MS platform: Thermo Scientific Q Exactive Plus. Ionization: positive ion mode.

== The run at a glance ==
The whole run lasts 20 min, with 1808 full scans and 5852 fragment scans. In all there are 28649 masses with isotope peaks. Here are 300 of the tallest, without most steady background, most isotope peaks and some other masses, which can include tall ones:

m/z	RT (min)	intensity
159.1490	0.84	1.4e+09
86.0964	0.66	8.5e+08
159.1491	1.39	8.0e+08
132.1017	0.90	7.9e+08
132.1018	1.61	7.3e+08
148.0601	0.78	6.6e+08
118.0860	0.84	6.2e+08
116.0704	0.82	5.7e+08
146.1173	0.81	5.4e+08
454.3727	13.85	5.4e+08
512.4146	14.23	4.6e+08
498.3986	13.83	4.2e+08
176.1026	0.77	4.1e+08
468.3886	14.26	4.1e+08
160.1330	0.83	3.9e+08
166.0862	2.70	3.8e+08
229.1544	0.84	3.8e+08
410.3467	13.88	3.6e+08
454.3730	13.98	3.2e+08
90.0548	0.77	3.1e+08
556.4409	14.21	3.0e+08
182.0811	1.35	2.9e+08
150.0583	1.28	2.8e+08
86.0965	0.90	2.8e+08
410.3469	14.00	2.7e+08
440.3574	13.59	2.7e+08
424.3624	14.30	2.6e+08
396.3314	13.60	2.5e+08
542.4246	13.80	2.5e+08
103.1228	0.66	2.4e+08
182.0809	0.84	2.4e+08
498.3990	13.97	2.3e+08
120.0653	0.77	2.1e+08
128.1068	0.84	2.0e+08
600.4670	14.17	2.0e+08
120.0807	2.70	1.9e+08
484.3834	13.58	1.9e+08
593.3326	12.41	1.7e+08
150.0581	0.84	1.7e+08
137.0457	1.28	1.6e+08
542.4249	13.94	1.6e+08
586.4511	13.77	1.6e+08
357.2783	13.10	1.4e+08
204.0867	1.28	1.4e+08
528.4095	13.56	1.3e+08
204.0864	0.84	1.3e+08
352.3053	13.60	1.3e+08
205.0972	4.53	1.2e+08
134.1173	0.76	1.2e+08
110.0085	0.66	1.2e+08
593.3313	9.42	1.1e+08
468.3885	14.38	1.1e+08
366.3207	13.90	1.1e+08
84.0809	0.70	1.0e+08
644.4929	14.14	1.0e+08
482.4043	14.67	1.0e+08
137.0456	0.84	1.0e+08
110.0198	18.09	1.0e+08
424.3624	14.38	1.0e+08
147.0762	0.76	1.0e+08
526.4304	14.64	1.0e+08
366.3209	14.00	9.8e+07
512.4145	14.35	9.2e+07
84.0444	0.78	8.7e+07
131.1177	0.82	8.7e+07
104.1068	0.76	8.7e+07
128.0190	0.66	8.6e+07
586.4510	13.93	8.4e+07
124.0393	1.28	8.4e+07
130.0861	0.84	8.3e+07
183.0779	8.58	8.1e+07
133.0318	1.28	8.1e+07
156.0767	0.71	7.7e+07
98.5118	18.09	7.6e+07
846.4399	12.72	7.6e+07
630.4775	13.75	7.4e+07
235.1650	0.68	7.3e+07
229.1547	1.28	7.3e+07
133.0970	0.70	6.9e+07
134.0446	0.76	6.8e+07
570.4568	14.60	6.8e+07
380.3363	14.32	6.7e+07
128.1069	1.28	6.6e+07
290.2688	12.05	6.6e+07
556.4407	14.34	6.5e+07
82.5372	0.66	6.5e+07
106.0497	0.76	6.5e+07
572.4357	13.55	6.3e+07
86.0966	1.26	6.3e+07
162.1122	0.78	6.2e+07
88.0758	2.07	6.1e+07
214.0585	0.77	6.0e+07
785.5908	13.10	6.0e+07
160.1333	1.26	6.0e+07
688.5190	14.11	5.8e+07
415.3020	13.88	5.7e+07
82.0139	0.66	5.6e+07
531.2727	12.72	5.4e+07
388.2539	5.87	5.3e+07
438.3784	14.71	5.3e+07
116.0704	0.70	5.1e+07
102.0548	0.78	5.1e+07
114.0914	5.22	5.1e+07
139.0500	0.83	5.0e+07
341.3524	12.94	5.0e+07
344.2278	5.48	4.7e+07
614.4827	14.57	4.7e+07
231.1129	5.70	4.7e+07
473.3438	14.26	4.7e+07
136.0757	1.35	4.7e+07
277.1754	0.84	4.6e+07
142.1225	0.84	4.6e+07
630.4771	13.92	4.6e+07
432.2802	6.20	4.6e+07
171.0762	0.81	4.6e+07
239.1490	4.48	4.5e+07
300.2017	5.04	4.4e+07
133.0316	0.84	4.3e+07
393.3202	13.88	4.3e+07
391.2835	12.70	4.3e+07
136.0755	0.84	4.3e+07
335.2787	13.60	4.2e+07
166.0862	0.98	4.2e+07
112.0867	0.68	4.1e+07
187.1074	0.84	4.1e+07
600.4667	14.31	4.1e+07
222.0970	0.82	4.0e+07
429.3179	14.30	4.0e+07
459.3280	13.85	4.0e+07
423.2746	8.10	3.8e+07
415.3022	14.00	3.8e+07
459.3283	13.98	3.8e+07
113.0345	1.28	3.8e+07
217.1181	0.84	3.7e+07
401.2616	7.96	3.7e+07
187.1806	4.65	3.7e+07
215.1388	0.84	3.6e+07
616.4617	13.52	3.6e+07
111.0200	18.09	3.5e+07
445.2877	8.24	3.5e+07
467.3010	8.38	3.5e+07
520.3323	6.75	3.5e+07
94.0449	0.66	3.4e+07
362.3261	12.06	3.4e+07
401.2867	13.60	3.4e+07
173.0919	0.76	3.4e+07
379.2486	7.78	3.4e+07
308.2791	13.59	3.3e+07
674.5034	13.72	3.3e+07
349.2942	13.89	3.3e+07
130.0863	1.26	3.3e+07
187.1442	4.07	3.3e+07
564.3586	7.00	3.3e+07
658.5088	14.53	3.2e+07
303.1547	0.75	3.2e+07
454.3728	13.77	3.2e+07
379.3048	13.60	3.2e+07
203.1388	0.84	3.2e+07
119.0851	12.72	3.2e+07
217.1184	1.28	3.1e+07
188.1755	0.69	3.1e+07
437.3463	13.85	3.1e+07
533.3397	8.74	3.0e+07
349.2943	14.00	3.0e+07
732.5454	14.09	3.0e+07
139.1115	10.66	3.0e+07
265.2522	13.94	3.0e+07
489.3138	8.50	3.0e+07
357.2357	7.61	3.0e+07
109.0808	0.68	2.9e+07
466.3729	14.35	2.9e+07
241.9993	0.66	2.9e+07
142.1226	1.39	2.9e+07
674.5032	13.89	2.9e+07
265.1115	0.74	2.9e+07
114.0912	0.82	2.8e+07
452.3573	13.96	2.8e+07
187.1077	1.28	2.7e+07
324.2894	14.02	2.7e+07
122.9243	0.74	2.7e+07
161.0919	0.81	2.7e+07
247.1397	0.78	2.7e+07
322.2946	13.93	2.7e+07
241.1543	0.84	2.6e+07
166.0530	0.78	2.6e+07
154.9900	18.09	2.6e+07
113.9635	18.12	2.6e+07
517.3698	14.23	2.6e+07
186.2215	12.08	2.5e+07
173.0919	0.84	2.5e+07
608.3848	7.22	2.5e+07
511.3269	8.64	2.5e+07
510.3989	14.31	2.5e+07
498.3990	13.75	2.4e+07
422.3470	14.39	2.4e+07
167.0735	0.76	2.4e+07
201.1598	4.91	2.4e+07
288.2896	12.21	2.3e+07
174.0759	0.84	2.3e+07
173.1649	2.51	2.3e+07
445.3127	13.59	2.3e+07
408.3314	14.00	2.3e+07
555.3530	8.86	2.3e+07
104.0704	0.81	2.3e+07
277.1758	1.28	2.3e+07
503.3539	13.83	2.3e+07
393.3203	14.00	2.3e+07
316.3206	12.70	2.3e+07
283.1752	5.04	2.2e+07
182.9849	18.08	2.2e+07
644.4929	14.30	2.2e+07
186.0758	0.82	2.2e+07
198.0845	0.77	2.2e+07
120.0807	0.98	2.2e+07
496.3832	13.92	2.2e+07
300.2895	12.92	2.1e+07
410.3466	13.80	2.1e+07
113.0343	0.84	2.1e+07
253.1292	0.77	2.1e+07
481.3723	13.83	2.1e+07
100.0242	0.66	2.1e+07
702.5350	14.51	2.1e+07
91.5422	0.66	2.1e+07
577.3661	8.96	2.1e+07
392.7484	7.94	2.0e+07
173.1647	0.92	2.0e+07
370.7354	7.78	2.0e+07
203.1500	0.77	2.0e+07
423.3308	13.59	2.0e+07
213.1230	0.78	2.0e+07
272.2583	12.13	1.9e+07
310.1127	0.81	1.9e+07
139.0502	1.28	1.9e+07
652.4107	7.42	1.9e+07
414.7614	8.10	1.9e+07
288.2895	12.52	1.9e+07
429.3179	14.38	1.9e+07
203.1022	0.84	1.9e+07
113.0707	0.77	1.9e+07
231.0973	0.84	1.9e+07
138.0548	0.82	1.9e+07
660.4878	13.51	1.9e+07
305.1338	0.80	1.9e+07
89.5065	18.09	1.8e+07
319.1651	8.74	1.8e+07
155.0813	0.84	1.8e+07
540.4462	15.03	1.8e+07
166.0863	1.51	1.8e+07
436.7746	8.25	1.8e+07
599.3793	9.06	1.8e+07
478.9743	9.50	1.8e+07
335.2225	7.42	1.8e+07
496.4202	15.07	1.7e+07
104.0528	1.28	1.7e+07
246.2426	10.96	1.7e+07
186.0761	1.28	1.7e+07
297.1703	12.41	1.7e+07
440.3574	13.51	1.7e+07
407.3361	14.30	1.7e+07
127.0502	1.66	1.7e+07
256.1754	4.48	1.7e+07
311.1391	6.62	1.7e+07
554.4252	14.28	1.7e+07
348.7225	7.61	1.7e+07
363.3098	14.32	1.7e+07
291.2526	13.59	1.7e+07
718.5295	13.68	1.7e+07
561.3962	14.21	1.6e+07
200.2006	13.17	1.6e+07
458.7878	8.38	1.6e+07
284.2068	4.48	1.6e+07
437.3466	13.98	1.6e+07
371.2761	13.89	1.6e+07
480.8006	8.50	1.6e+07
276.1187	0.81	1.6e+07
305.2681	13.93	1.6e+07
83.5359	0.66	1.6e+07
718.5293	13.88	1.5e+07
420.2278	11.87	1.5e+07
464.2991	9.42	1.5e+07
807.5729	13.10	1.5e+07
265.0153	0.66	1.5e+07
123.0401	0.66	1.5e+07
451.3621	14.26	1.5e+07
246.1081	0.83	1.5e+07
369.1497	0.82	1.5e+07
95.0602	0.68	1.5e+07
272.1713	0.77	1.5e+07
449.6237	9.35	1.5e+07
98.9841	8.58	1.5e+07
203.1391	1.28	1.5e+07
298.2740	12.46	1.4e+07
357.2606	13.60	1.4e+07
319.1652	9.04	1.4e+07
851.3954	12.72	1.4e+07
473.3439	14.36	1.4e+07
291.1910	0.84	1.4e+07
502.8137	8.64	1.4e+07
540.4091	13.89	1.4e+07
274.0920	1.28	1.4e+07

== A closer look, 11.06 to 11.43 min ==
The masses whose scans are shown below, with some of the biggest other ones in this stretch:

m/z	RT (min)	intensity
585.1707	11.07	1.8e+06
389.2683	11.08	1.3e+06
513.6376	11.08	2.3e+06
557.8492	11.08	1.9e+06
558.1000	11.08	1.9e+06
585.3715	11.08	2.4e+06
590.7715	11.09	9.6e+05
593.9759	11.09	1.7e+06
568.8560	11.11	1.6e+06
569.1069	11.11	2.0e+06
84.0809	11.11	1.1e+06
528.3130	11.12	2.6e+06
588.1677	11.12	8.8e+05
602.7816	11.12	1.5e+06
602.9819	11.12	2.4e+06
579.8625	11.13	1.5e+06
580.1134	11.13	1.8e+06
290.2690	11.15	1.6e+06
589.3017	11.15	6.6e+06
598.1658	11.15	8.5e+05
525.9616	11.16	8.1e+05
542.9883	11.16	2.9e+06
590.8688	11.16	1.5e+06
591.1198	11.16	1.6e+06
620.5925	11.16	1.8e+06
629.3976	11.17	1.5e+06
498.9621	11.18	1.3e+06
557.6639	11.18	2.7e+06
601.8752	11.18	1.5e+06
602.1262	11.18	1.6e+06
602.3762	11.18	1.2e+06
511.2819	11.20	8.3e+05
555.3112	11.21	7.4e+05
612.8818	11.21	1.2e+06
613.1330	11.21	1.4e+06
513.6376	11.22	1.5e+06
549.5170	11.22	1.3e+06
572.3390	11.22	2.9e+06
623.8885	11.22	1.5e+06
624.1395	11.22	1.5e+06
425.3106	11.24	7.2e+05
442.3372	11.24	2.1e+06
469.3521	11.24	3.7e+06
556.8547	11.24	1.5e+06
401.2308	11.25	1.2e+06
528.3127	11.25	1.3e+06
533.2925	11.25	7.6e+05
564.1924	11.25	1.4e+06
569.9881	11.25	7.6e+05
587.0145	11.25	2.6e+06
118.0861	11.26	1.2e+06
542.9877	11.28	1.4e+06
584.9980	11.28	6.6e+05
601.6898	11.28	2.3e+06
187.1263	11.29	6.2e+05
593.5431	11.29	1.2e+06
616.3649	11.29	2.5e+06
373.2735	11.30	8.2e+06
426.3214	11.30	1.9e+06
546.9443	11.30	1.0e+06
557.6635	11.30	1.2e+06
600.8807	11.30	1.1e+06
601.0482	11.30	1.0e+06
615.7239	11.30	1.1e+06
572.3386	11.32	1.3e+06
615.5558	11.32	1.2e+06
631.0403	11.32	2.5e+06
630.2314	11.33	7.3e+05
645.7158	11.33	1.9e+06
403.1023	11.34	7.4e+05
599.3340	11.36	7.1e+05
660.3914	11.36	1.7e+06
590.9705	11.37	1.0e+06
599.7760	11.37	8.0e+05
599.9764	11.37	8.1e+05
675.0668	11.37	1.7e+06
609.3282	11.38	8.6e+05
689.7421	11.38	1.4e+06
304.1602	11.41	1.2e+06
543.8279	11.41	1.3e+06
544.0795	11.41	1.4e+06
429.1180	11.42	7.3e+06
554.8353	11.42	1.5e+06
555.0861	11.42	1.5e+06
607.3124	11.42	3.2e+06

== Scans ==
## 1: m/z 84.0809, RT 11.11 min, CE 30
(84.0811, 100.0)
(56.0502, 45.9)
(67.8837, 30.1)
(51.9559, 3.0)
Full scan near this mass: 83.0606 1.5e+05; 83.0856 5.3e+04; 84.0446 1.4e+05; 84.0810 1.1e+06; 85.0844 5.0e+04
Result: Ion C5H10N+, likely [M+H]+ of C5H9N; structure open.
Candidates for C5H9N [M+H]+, with the chance of each:
  33% Pentanenitrile, CCCCC#N
  7% 2-Methylbutyronitrile, CCC(C)C#N
  4% N-ethylcyclopropen-1-amine, CCNC1=CC1
  56% other
Annotated peaks:
  56.0502 C3H6N+ loss of C2H4
  84.0811 C5H10N+ (precursor)

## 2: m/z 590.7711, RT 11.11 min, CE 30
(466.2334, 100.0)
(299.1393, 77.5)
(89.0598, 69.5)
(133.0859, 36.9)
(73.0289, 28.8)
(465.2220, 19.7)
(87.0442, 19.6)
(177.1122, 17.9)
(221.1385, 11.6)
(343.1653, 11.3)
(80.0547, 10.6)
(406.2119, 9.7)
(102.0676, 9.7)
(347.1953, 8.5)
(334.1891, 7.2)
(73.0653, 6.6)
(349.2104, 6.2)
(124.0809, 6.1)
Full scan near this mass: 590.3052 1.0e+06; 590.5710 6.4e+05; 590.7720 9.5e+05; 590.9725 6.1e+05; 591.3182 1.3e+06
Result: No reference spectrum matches. No formula scored well. Fragments with one fitting formula: 133.0859 C6H13O3+, 89.0598 C4H9O2+, 87.0442 C4H7O2+, 73.0653 C4H9O+, 73.0289 C3H5O2+. The spectrum may be mixed.

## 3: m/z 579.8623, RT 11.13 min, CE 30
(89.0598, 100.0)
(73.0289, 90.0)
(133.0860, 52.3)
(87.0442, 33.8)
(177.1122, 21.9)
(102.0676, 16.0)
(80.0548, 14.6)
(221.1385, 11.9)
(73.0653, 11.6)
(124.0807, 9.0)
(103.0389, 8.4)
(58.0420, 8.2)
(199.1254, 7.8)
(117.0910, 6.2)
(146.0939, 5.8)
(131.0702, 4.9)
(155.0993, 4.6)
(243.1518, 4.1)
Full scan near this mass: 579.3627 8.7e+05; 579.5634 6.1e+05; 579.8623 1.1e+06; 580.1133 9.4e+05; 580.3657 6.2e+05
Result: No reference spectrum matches. No formula scored well. Fragments with one fitting formula: 133.0860 C6H13O3+, 117.0910 C6H13O2+, 103.0389 C4H7O3+, 89.0598 C4H9O2+, 87.0442 C4H7O2+, 73.0653 C4H9O+, 73.0289 C3H5O2+. The spectrum may be mixed.

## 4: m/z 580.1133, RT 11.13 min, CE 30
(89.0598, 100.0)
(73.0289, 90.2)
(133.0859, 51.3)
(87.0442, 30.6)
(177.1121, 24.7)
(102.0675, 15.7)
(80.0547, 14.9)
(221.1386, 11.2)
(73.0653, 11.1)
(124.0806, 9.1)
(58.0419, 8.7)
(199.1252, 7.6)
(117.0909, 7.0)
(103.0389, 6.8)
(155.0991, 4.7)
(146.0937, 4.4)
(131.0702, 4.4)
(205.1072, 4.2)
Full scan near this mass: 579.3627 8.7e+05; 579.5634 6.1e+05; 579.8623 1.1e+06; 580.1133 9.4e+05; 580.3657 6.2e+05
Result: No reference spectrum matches. No formula scored well. Fragments with one fitting formula: 133.0859 C6H13O3+, 117.0909 C6H13O2+, 103.0389 C4H7O3+, 89.0598 C4H9O2+, 87.0442 C4H7O2+, 73.0653 C4H9O+, 73.0289 C3H5O2+. The spectrum may be mixed.

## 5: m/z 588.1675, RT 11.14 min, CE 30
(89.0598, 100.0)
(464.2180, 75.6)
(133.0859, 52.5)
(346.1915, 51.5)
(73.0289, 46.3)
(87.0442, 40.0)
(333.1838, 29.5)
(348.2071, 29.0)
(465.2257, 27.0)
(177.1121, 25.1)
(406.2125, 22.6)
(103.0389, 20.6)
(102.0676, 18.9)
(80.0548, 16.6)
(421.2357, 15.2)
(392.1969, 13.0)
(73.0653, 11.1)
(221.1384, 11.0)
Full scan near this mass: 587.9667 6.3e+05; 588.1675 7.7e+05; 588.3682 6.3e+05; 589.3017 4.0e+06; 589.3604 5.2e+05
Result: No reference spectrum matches. No formula scored well. Fragments with one fitting formula: 133.0859 C6H13O3+, 103.0389 C4H7O3+, 89.0598 C4H9O2+, 87.0442 C4H7O2+, 73.0653 C4H9O+, 73.0289 C3H5O2+. The spectrum may be mixed.

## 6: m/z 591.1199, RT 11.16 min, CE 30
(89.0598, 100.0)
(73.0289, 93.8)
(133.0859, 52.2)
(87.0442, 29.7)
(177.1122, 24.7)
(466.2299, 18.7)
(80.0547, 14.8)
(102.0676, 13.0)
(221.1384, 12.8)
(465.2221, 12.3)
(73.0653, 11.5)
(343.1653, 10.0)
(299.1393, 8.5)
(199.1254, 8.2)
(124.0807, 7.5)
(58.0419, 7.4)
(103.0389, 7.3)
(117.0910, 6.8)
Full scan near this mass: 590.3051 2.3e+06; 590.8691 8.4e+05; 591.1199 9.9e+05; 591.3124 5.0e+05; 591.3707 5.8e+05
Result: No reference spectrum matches. No formula scored well. Fragments with one fitting formula: 133.0859 C6H13O3+, 117.0910 C6H13O2+, 103.0389 C4H7O3+, 89.0598 C4H9O2+, 87.0442 C4H7O2+, 73.0653 C4H9O+, 73.0289 C3H5O2+. The spectrum may be mixed.

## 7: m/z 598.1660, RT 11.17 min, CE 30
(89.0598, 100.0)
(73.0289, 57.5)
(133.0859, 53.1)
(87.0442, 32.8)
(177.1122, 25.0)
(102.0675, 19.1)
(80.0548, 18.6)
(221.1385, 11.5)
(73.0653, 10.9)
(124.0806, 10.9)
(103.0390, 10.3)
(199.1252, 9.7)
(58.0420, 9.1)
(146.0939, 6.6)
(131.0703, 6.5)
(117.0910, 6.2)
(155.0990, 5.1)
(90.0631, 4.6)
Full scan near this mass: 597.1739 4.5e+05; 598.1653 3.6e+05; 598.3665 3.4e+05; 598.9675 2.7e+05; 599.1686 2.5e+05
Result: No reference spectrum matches. No formula scored well. Fragments with one fitting formula: 133.0859 C6H13O3+, 131.0703 C6H11O3+, 117.0910 C6H13O2+, 103.0390 C4H7O3+, 89.0598 C4H9O2+, 87.0442 C4H7O2+, 73.0653 C4H9O+, 73.0289 C3H5O2+. The spectrum may be mixed.

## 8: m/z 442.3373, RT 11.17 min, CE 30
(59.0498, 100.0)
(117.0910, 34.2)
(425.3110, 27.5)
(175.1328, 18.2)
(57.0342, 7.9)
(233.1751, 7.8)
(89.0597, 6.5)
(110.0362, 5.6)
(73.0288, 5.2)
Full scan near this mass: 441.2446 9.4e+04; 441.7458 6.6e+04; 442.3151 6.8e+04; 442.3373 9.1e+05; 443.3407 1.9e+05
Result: [M+NH4]+ of C21H44O8, probably PPG (7), CC(O)COC(C)COC(C)COC(C)COC(C)COC(C)COC(C)CO. Class: Organooxygen compounds.
Candidates for C21H44O8 [M+NH4]+, with the chance of each:
  84% PPG (7), CC(O)COC(C)COC(C)COC(C)COC(C)COC(C)COC(C)CO
  3% CC(O)COCC(C)OCC(C)OCC(C)OCC(C)OCC(C)OCC(C)O
  13% other
Annotated peaks:
  57.0342 C3H5O+
  59.0498 C3H7O+
  73.0288 C3H5O2+
  89.0597 C4H9O2+ from *COC(C)CO
  117.0910 C6H13O2+
  175.1328 C9H19O3+
  233.1751 C12H25O4+
  425.3110 C21H45O8+ loss of NH3

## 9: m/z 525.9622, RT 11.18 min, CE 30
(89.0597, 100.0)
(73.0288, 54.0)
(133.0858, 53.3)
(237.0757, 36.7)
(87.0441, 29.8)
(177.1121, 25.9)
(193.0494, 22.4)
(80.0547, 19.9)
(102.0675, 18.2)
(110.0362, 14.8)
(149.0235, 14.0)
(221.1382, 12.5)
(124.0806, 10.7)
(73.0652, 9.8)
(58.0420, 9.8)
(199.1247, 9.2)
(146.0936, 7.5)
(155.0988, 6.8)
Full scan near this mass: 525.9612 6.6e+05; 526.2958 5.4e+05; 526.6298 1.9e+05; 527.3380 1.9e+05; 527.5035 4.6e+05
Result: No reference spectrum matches. No formula scored well. Fragments with one fitting formula: 133.0858 C6H13O3+, 89.0597 C4H9O2+, 87.0441 C4H7O2+, 73.0652 C4H9O+, 73.0288 C3H5O2+. The spectrum may be mixed.

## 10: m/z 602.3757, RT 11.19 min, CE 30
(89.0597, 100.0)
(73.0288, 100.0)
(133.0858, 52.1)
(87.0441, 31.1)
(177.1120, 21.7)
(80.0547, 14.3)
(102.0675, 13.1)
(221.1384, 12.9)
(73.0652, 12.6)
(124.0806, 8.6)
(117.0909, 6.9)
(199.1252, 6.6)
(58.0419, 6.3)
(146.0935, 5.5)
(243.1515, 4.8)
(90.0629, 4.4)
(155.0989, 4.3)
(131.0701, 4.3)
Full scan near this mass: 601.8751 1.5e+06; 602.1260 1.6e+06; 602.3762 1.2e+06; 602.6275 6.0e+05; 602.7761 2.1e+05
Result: Best ion formula, uncertain: C27H56NO13+. This spectrum alone may not be enough to confirm it. The spectrum may be mixed.
Candidates for C27H52O13 [M+NH4]+, with the chance of each:
  8% O=C(O)CCCCCCCC(=O)OCCOCCOCCOCCOCCOCCOCCOCCOCCO (in silico)
  4% O=C(CCCCCCCC(=O)OCCOCCOCCOCCOCCO)OCCOCCOCCOCCO (in silico)
  88% other
Annotated peaks:
  73.0288 C3H5O2+
  73.0652 C4H9O+
  87.0441 C4H7O2+
  89.0597 C4H9O2+
  117.0909 C6H13O2+
  131.0701 C6H11O3+
  133.0858 C6H13O3+
  177.1120 C8H17O4+
  221.1384 C10H21O5+

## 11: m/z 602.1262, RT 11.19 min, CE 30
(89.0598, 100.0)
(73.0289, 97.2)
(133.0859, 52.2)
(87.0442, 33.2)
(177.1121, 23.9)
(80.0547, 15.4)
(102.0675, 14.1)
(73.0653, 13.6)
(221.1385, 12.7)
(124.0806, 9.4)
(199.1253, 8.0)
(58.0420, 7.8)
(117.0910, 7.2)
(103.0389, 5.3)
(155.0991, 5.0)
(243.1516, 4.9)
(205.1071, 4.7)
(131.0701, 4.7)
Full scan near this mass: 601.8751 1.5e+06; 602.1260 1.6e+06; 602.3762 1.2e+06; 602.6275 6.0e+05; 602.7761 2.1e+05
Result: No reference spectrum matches. No formula scored well. Fragments with one fitting formula: 133.0859 C6H13O3+, 117.0910 C6H13O2+, 103.0389 C4H7O3+, 89.0598 C4H9O2+, 87.0442 C4H7O2+, 73.0653 C4H9O+, 73.0289 C3H5O2+. The spectrum may be mixed.

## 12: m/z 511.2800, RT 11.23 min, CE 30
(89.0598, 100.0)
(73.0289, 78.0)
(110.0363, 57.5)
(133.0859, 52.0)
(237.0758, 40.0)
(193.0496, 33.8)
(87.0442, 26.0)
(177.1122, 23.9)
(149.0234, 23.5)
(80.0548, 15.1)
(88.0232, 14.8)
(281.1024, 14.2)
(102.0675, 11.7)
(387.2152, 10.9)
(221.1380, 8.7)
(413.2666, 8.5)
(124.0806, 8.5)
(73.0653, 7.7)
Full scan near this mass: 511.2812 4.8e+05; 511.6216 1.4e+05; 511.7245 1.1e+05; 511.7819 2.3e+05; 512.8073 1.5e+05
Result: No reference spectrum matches. No formula scored well. Fragments with one fitting formula: 133.0859 C6H13O3+, 89.0598 C4H9O2+, 87.0442 C4H7O2+, 73.0653 C4H9O+, 73.0289 C3H5O2+. The spectrum may be mixed.

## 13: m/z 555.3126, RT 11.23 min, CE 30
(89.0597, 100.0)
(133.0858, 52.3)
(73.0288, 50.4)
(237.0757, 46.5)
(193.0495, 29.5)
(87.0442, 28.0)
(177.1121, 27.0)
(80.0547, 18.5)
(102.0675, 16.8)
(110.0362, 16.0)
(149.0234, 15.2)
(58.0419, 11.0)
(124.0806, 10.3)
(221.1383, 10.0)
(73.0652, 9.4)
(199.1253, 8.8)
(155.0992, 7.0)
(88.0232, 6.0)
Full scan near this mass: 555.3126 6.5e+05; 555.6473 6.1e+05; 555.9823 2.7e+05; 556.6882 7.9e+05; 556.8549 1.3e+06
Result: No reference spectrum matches. No formula scored well. Fragments with one fitting formula: 133.0858 C6H13O3+, 89.0597 C4H9O2+, 87.0442 C4H7O2+, 73.0652 C4H9O+, 73.0288 C3H5O2+. The spectrum may be mixed.

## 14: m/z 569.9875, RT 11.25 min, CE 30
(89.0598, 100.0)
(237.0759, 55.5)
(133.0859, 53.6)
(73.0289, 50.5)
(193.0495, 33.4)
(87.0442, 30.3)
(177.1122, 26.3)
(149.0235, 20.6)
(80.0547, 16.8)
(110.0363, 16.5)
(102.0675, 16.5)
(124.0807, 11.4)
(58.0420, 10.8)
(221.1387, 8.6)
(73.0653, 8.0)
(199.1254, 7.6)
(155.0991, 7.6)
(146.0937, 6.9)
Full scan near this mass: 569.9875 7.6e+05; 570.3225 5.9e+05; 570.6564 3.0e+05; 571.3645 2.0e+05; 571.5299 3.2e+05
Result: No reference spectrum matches. Tentative formulas, best first: C16H17N3O14PS2+, score 0.50. Fragments with one fitting formula: 133.0859 C6H13O3+, 89.0598 C4H9O2+, 87.0442 C4H7O2+, 73.0653 C4H9O+, 73.0289 C3H5O2+. The spectrum may be mixed.

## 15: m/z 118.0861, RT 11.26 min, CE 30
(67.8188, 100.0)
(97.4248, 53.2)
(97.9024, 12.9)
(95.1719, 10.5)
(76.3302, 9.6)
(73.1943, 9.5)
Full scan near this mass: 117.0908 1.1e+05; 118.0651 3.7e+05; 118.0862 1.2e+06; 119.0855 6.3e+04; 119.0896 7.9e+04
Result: Best ion formula, uncertain: C5H12NO2+. This scan alone may not settle the call. Much of the strong signal is not assigned to this ion.

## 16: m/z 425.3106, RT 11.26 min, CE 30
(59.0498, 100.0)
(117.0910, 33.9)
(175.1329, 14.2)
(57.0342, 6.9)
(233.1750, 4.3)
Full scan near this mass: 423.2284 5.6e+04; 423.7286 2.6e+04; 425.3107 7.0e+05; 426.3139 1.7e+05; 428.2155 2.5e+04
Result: Comes out with scan 8, and the two masses fit one molecule, C21H44O8, as [M+NH4]+ there and [M+H]+ here. [M+H]+, C21H44O8, CC(O)COC(C)COC(C)COC(C)COC(C)COC(C)COC(C)CO, PPG (7) [level 2].
Annotated peaks:
  57.0342 C3H5O+
  59.0498 C3H7O+
  117.0910 C6H13O2+
  175.1329 C9H19O3+
  233.1750 C12H25O4+

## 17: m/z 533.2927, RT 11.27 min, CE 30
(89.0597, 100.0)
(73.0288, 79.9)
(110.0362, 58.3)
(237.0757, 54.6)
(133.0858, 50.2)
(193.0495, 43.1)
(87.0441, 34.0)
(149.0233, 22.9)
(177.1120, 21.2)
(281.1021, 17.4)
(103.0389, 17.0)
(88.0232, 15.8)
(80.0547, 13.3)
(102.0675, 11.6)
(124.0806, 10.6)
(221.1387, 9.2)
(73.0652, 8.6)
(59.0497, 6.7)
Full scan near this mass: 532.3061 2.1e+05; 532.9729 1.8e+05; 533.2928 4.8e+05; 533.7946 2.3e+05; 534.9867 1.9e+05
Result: Best ion formula, uncertain: C24H46NaO11+. This spectrum alone may not be enough to confirm it. The spectrum may be mixed.
Candidates for C24H46O11 [M+Na]+, with the chance of each:
  16% CCCCCCCC(=O)OCCOCCOCCOCCOCCOCCOCCOCC(=O)O
  9% CCCCC(CC)C(=O)OCCOCCOCCOCCOCCOCCOCCOCC(=O)O
  75% other
Annotated peaks:
  59.0497 C3H7O+
  73.0288 C3H5O2+
  73.0652 C4H9O+
  87.0441 C4H7O2+
  89.0597 C4H9O2+
  103.0389 C4H7O3+
  110.0362 C6H6O2+•
  133.0858 C6H13O3+
  149.0233 C8H5O3+
  177.1120 C8H17O4+
  193.0495 C10H9O4+
  221.1387 C10H21O5+
  237.0757 C12H13O5+
  281.1021 C14H17O6+

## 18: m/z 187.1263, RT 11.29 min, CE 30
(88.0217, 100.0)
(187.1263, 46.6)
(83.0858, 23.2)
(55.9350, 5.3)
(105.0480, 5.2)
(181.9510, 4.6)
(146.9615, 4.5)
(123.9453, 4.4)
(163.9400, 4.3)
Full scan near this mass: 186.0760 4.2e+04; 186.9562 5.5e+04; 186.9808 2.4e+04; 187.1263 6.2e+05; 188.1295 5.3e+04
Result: [M+H]+ of C9H18N2S; a weak lead is 3-cyclohexyl-1,1-dimethylthiourea, CN(C)C(=S)NC1CCCCC1 or something close to it.
Candidates for C9H18N2S [M+H]+, with the chance of each:
  47% 3-cyclohexyl-1,1-dimethylthiourea, CN(C)C(=S)NC1CCCCC1
  53% other
Annotated peaks:
  83.0858 C6H11+
  88.0217 C3H6NS+ loss of C6H13N
  105.0480 C3H9N2S+ loss of C6H10
  187.1263 C9H19N2S+ (precursor)

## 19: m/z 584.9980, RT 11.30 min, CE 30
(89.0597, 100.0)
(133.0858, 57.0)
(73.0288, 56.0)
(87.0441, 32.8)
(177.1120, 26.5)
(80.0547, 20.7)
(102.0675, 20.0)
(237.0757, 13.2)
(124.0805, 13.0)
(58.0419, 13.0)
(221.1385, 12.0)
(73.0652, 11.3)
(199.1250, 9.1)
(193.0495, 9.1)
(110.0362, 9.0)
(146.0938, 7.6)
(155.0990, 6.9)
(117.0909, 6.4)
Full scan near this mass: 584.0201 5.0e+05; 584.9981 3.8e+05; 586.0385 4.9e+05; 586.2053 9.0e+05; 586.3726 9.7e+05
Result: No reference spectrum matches. No formula scored well. Fragments with one fitting formula: 133.0858 C6H13O3+, 117.0909 C6H13O2+, 89.0597 C4H9O2+, 87.0441 C4H7O2+, 73.0652 C4H9O+, 73.0288 C3H5O2+. The spectrum may be mixed.

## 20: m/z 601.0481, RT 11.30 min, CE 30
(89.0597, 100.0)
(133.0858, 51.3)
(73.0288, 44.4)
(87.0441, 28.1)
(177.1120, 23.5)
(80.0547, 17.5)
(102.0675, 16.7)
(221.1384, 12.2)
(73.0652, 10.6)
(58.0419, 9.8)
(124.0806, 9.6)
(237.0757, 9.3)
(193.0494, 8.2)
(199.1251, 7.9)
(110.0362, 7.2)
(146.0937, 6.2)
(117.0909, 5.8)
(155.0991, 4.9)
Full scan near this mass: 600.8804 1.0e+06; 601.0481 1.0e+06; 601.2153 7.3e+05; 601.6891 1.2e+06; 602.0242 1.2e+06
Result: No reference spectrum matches. No formula scored well. Fragments with one fitting formula: 133.0858 C6H13O3+, 117.0909 C6H13O2+, 89.0597 C4H9O2+, 87.0441 C4H7O2+, 73.0652 C4H9O+, 73.0288 C3H5O2+. The spectrum may be mixed.

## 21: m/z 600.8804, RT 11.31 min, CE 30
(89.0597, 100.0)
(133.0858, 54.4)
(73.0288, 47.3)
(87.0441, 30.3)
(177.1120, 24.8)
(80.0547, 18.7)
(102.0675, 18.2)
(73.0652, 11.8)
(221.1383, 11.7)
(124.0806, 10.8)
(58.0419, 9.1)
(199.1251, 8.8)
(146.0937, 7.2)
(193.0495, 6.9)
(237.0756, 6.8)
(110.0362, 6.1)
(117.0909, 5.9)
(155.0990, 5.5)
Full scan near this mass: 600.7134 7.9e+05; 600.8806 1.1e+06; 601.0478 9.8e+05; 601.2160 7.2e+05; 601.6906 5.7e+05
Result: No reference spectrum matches. No formula scored well. Fragments with one fitting formula: 133.0858 C6H13O3+, 117.0909 C6H13O2+, 89.0597 C4H9O2+, 87.0441 C4H7O2+, 73.0652 C4H9O+, 73.0288 C3H5O2+. The spectrum may be mixed.

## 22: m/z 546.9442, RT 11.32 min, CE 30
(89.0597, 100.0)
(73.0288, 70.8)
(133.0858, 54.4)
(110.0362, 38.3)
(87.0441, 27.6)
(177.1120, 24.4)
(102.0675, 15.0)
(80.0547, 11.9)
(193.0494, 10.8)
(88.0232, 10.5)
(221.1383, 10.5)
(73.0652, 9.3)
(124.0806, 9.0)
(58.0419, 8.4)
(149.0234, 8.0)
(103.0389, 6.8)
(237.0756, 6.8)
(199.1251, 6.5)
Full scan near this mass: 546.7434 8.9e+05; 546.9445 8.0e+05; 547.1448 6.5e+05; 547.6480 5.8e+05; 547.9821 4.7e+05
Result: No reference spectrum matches. No formula scored well. Fragments with one fitting formula: 133.0858 C6H13O3+, 103.0389 C4H7O3+, 89.0597 C4H9O2+, 87.0441 C4H7O2+, 73.0652 C4H9O+, 73.0288 C3H5O2+. The spectrum may be mixed.

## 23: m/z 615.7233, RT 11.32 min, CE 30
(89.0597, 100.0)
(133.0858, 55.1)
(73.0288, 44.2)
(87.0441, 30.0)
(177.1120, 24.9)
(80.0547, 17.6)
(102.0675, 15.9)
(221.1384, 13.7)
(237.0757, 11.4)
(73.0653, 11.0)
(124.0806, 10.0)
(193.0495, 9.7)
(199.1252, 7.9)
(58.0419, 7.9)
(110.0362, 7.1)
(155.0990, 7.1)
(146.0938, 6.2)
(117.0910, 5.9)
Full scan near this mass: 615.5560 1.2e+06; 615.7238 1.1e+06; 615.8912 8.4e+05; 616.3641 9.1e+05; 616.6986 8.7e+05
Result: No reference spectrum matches. No formula scored well. Fragments with one fitting formula: 133.0858 C6H13O3+, 117.0910 C6H13O2+, 89.0597 C4H9O2+, 87.0441 C4H7O2+, 73.0653 C4H9O+, 73.0288 C3H5O2+. The spectrum may be mixed.

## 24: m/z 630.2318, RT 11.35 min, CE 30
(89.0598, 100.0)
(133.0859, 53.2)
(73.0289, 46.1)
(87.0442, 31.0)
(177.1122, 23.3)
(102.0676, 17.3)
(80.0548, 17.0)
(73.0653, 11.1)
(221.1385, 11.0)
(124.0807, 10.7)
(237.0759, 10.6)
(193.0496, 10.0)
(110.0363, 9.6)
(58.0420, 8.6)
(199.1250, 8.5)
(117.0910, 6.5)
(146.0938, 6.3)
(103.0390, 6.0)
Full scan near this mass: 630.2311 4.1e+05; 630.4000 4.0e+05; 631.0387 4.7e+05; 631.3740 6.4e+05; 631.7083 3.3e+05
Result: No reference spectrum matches. No formula scored well. Fragments with one fitting formula: 133.0859 C6H13O3+, 117.0910 C6H13O2+, 103.0390 C4H7O3+, 89.0598 C4H9O2+, 87.0442 C4H7O2+, 73.0653 C4H9O+, 73.0289 C3H5O2+. The spectrum may be mixed.

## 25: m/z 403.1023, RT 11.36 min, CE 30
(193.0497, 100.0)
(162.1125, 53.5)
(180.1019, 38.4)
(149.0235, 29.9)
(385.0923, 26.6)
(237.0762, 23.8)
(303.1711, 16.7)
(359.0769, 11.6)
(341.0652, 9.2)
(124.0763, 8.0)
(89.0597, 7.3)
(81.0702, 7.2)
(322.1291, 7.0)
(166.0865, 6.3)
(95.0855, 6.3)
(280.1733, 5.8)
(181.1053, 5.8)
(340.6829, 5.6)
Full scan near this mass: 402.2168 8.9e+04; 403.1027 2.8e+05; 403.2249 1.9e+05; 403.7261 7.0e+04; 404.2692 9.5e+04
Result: Best ion formula, uncertain: C20H19O9+. The spectrum may be mixed.
Candidates for C20H18O9 [M+H]+, with the chance of each:
  22% O=C(O)c1ccccc1C(=O)OCCOCCOC(=O)c1ccccc1C(=O)O
  15% O=C(O)c1ccc(C(=O)OCCOC(=O)c2ccc(C(=O)OCCO)cc2)cc1
  8% O=C(O)c1ccccc1C(=O)OC(=O)c1ccccc1C(=O)OCCOCCO
  55% other
Annotated peaks:
  81.0702 C6H9+
  89.0597 C4H9O2+
  95.0855 C7H11+
  149.0235 C8H5O3+
  193.0497 C10H9O4+
  237.0762 C12H13O5+
  341.0652 C18H13O7+ loss of C2H6O2
  359.0769 C18H15O8+ loss of C2H4O
  385.0923 C20H17O8+ loss of H2O

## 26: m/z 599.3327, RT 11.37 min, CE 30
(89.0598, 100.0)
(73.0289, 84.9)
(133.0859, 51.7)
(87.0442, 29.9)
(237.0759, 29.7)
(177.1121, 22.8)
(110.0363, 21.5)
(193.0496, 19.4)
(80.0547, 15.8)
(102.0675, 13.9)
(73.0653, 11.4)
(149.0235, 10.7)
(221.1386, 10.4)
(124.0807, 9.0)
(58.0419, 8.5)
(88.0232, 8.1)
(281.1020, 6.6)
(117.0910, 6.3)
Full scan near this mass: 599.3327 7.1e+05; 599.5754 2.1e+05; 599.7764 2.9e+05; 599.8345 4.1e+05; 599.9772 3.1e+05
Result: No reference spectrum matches. Tentative formulas, best first: C31H52O9P+, score 0.47; C33H47N2O8+, score 0.39. Fragments with one fitting formula: 133.0859 C6H13O3+, 117.0910 C6H13O2+, 89.0598 C4H9O2+, 87.0442 C4H7O2+, 73.0653 C4H9O+, 73.0289 C3H5O2+. The spectrum may be mixed.

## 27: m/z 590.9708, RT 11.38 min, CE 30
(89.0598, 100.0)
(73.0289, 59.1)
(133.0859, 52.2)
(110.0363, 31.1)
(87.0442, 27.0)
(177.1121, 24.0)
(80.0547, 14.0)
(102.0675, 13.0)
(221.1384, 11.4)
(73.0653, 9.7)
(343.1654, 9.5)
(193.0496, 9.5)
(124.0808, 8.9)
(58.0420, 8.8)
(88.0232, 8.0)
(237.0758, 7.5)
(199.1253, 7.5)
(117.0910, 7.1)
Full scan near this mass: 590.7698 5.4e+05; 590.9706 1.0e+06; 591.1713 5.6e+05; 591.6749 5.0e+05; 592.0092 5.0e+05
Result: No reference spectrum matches. No formula scored well. Fragments with one fitting formula: 133.0859 C6H13O3+, 117.0910 C6H13O2+, 89.0598 C4H9O2+, 87.0442 C4H7O2+, 73.0653 C4H9O+, 73.0289 C3H5O2+. The spectrum may be mixed.

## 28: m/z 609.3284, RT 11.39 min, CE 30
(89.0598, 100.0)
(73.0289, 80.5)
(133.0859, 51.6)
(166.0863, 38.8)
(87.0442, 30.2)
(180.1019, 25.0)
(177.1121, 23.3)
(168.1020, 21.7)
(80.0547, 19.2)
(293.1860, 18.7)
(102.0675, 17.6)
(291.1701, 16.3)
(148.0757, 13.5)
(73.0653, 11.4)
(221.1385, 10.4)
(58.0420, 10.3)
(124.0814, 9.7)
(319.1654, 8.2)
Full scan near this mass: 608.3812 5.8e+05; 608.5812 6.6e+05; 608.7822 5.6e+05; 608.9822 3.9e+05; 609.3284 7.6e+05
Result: Ion C33H45N4O7+, likely [M+H]+ of C33H44N4O7; structure open. Class: Tetrapyrroles and derivatives. The spectrum may be mixed.
Candidates for C33H44N4O7 [M+H]+, with the chance of each:
  18% CCC1=C(C)C(Cc2[nH]c(Cc3[nH]c(CC4NC(=O)C(C)=C4CCO)c(C)c3CCC(=O)O)c(CCC(=O)O)c2C)NC1=O
  4% CCC1=C(C)C(Cc2[nH]c(Cc3[nH]c(C=C4NC(=O)C(C)C4CC)c(C)c3CCC(=O)O)c(CCC(=O)O)c2CO)NC1=O
  78% other
Annotated peaks:
  73.0289 C3H5O2+
  73.0653 C4H9O+
  87.0442 C4H7O2+
  148.0757 C9H10NO+
  166.0863 C9H12NO2+
  168.1020 C9H14NO2+
  180.1019 C10H14NO2+
  291.1701 C16H23N2O3+
  293.1860 C16H25N2O3+
  319.1654 C17H23N2O4+

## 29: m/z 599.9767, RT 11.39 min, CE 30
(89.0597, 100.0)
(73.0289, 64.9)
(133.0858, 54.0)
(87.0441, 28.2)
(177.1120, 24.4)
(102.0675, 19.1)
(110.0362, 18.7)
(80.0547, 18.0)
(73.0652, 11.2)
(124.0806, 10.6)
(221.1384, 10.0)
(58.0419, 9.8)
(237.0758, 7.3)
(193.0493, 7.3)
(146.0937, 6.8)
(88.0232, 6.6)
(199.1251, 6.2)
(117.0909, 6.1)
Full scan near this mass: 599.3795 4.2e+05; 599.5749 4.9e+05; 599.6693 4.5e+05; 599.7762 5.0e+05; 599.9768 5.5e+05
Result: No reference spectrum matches. No formula scored well. Fragments with one fitting formula: 133.0858 C6H13O3+, 117.0909 C6H13O2+, 89.0597 C4H9O2+, 87.0441 C4H7O2+, 73.0652 C4H9O+, 73.0289 C3H5O2+. The spectrum may be mixed.

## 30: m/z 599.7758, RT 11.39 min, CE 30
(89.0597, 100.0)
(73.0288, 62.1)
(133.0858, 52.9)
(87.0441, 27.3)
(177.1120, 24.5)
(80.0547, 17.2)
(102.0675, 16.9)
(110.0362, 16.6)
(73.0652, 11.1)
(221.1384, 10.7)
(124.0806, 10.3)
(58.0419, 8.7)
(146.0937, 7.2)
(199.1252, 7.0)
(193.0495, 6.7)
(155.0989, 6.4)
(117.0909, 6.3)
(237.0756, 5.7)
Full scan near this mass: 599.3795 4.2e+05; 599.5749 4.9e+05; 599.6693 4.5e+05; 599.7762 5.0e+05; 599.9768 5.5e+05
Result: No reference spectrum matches. No formula scored well. Fragments with one fitting formula: 133.0858 C6H13O3+, 117.0909 C6H13O2+, 89.0597 C4H9O2+, 87.0441 C4H7O2+, 73.0652 C4H9O+, 73.0288 C3H5O2+. The spectrum may be mixed.

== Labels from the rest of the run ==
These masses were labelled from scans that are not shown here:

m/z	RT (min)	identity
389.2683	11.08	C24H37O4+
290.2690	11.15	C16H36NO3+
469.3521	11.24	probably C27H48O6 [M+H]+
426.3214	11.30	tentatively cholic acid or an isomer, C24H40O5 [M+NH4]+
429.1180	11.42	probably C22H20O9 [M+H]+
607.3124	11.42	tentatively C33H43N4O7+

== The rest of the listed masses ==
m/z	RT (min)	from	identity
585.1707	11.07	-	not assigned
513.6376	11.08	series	probably a PEG-type polymer or detergent, one of a series 44.026 Da apart in neutral mass
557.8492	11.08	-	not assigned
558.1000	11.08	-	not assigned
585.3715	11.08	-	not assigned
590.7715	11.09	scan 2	not assigned
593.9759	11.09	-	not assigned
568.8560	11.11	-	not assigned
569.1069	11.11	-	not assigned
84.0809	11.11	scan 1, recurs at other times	probably C5H9N [M+H]+ (perhaps background, or a peak's tail)
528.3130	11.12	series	probably a PEG-type polymer or detergent, one of a series 44.026 Da apart in neutral mass
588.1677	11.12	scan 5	not assigned
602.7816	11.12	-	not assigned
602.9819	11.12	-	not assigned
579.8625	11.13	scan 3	not assigned
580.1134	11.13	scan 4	not assigned
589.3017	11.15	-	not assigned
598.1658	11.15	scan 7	not assigned
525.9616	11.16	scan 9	not assigned
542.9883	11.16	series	probably a PEG-type polymer or detergent, one of a series 44.026 Da apart in neutral mass
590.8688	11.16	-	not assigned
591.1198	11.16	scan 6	not assigned
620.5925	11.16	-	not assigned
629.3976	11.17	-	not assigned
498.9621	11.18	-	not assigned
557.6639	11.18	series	probably a PEG-type polymer or detergent, one of a series 44.026 Da apart in neutral mass
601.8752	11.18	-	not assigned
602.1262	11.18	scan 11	not assigned
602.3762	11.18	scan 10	tentatively C27H56NO13+ (the spectrum may be mixed)
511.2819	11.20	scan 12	not assigned
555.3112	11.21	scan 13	not assigned
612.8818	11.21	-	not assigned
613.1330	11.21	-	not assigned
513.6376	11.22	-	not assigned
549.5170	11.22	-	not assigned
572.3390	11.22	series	probably a PEG-type polymer or detergent, one of a series 44.026 Da apart in neutral mass
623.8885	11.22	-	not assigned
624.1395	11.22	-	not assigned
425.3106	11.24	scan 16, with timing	probably [M+H]+ of the molecule that gives 442.3372 (likely PPG (7)), usually a lab contaminant
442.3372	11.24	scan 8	likely PPG (7), C21H44O8 [M+NH4]+, usually a lab contaminant
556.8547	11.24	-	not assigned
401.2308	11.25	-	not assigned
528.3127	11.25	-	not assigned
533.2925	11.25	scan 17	tentatively C24H46NaO11+ (the spectrum may be mixed)
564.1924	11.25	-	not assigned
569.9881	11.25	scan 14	not assigned
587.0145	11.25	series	probably a PEG-type polymer or detergent, one of a series 44.026 Da apart in neutral mass
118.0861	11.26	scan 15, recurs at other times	tentatively C5H12NO2+ (the spectrum may be mixed) (perhaps background, or a peak's tail)
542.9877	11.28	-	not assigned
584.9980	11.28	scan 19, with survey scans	probably an isotope peak of 584.6638
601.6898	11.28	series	probably a PEG-type polymer or detergent, one of a series 44.026 Da apart in neutral mass
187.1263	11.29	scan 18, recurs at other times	tentatively 3-cyclohexyl-1,1-dimethylthiourea or an isomer, C9H18N2S [M+H]+ (perhaps background, or a peak's tail)
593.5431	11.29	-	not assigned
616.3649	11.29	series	probably a PEG-type polymer or detergent, one of a series 44.026 Da apart in neutral mass
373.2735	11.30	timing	probably [M+H-2H2O]+ of the molecule that gives 426.3214 (tentatively cholic acid or an isomer)
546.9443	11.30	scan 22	not assigned
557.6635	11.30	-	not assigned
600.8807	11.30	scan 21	not assigned
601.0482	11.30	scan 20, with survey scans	probably an isotope peak of 600.7137
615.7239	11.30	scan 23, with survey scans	probably an isotope peak of 615.3897
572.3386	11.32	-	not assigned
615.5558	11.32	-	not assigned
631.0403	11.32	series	probably a PEG-type polymer or detergent, one of a series 44.026 Da apart in neutral mass
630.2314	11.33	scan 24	not assigned
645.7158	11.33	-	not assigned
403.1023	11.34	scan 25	tentatively C20H19O9+ (the spectrum may be mixed)
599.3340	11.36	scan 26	not assigned
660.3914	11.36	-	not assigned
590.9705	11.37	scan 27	not assigned
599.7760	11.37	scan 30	not assigned
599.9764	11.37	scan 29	not assigned
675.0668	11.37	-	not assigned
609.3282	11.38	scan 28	probably C33H44N4O7 [M+H]+ (the spectrum may be mixed)
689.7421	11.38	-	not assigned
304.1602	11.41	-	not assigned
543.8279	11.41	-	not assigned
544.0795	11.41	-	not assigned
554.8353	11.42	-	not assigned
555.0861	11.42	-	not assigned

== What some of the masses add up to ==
- At 11.24 min, 2 masses probably come from one molecule, likely PPG (7) (C21H44O8), usually a lab contaminant: 442.3372 [M+NH4]+ and 425.3106 [M+H]+.
- At 11.30 min, 2 masses probably come from one molecule, tentatively cholic acid or an isomer (C24H40O5): 426.3214 [M+NH4]+ and 373.2735 [M+H-2H2O]+.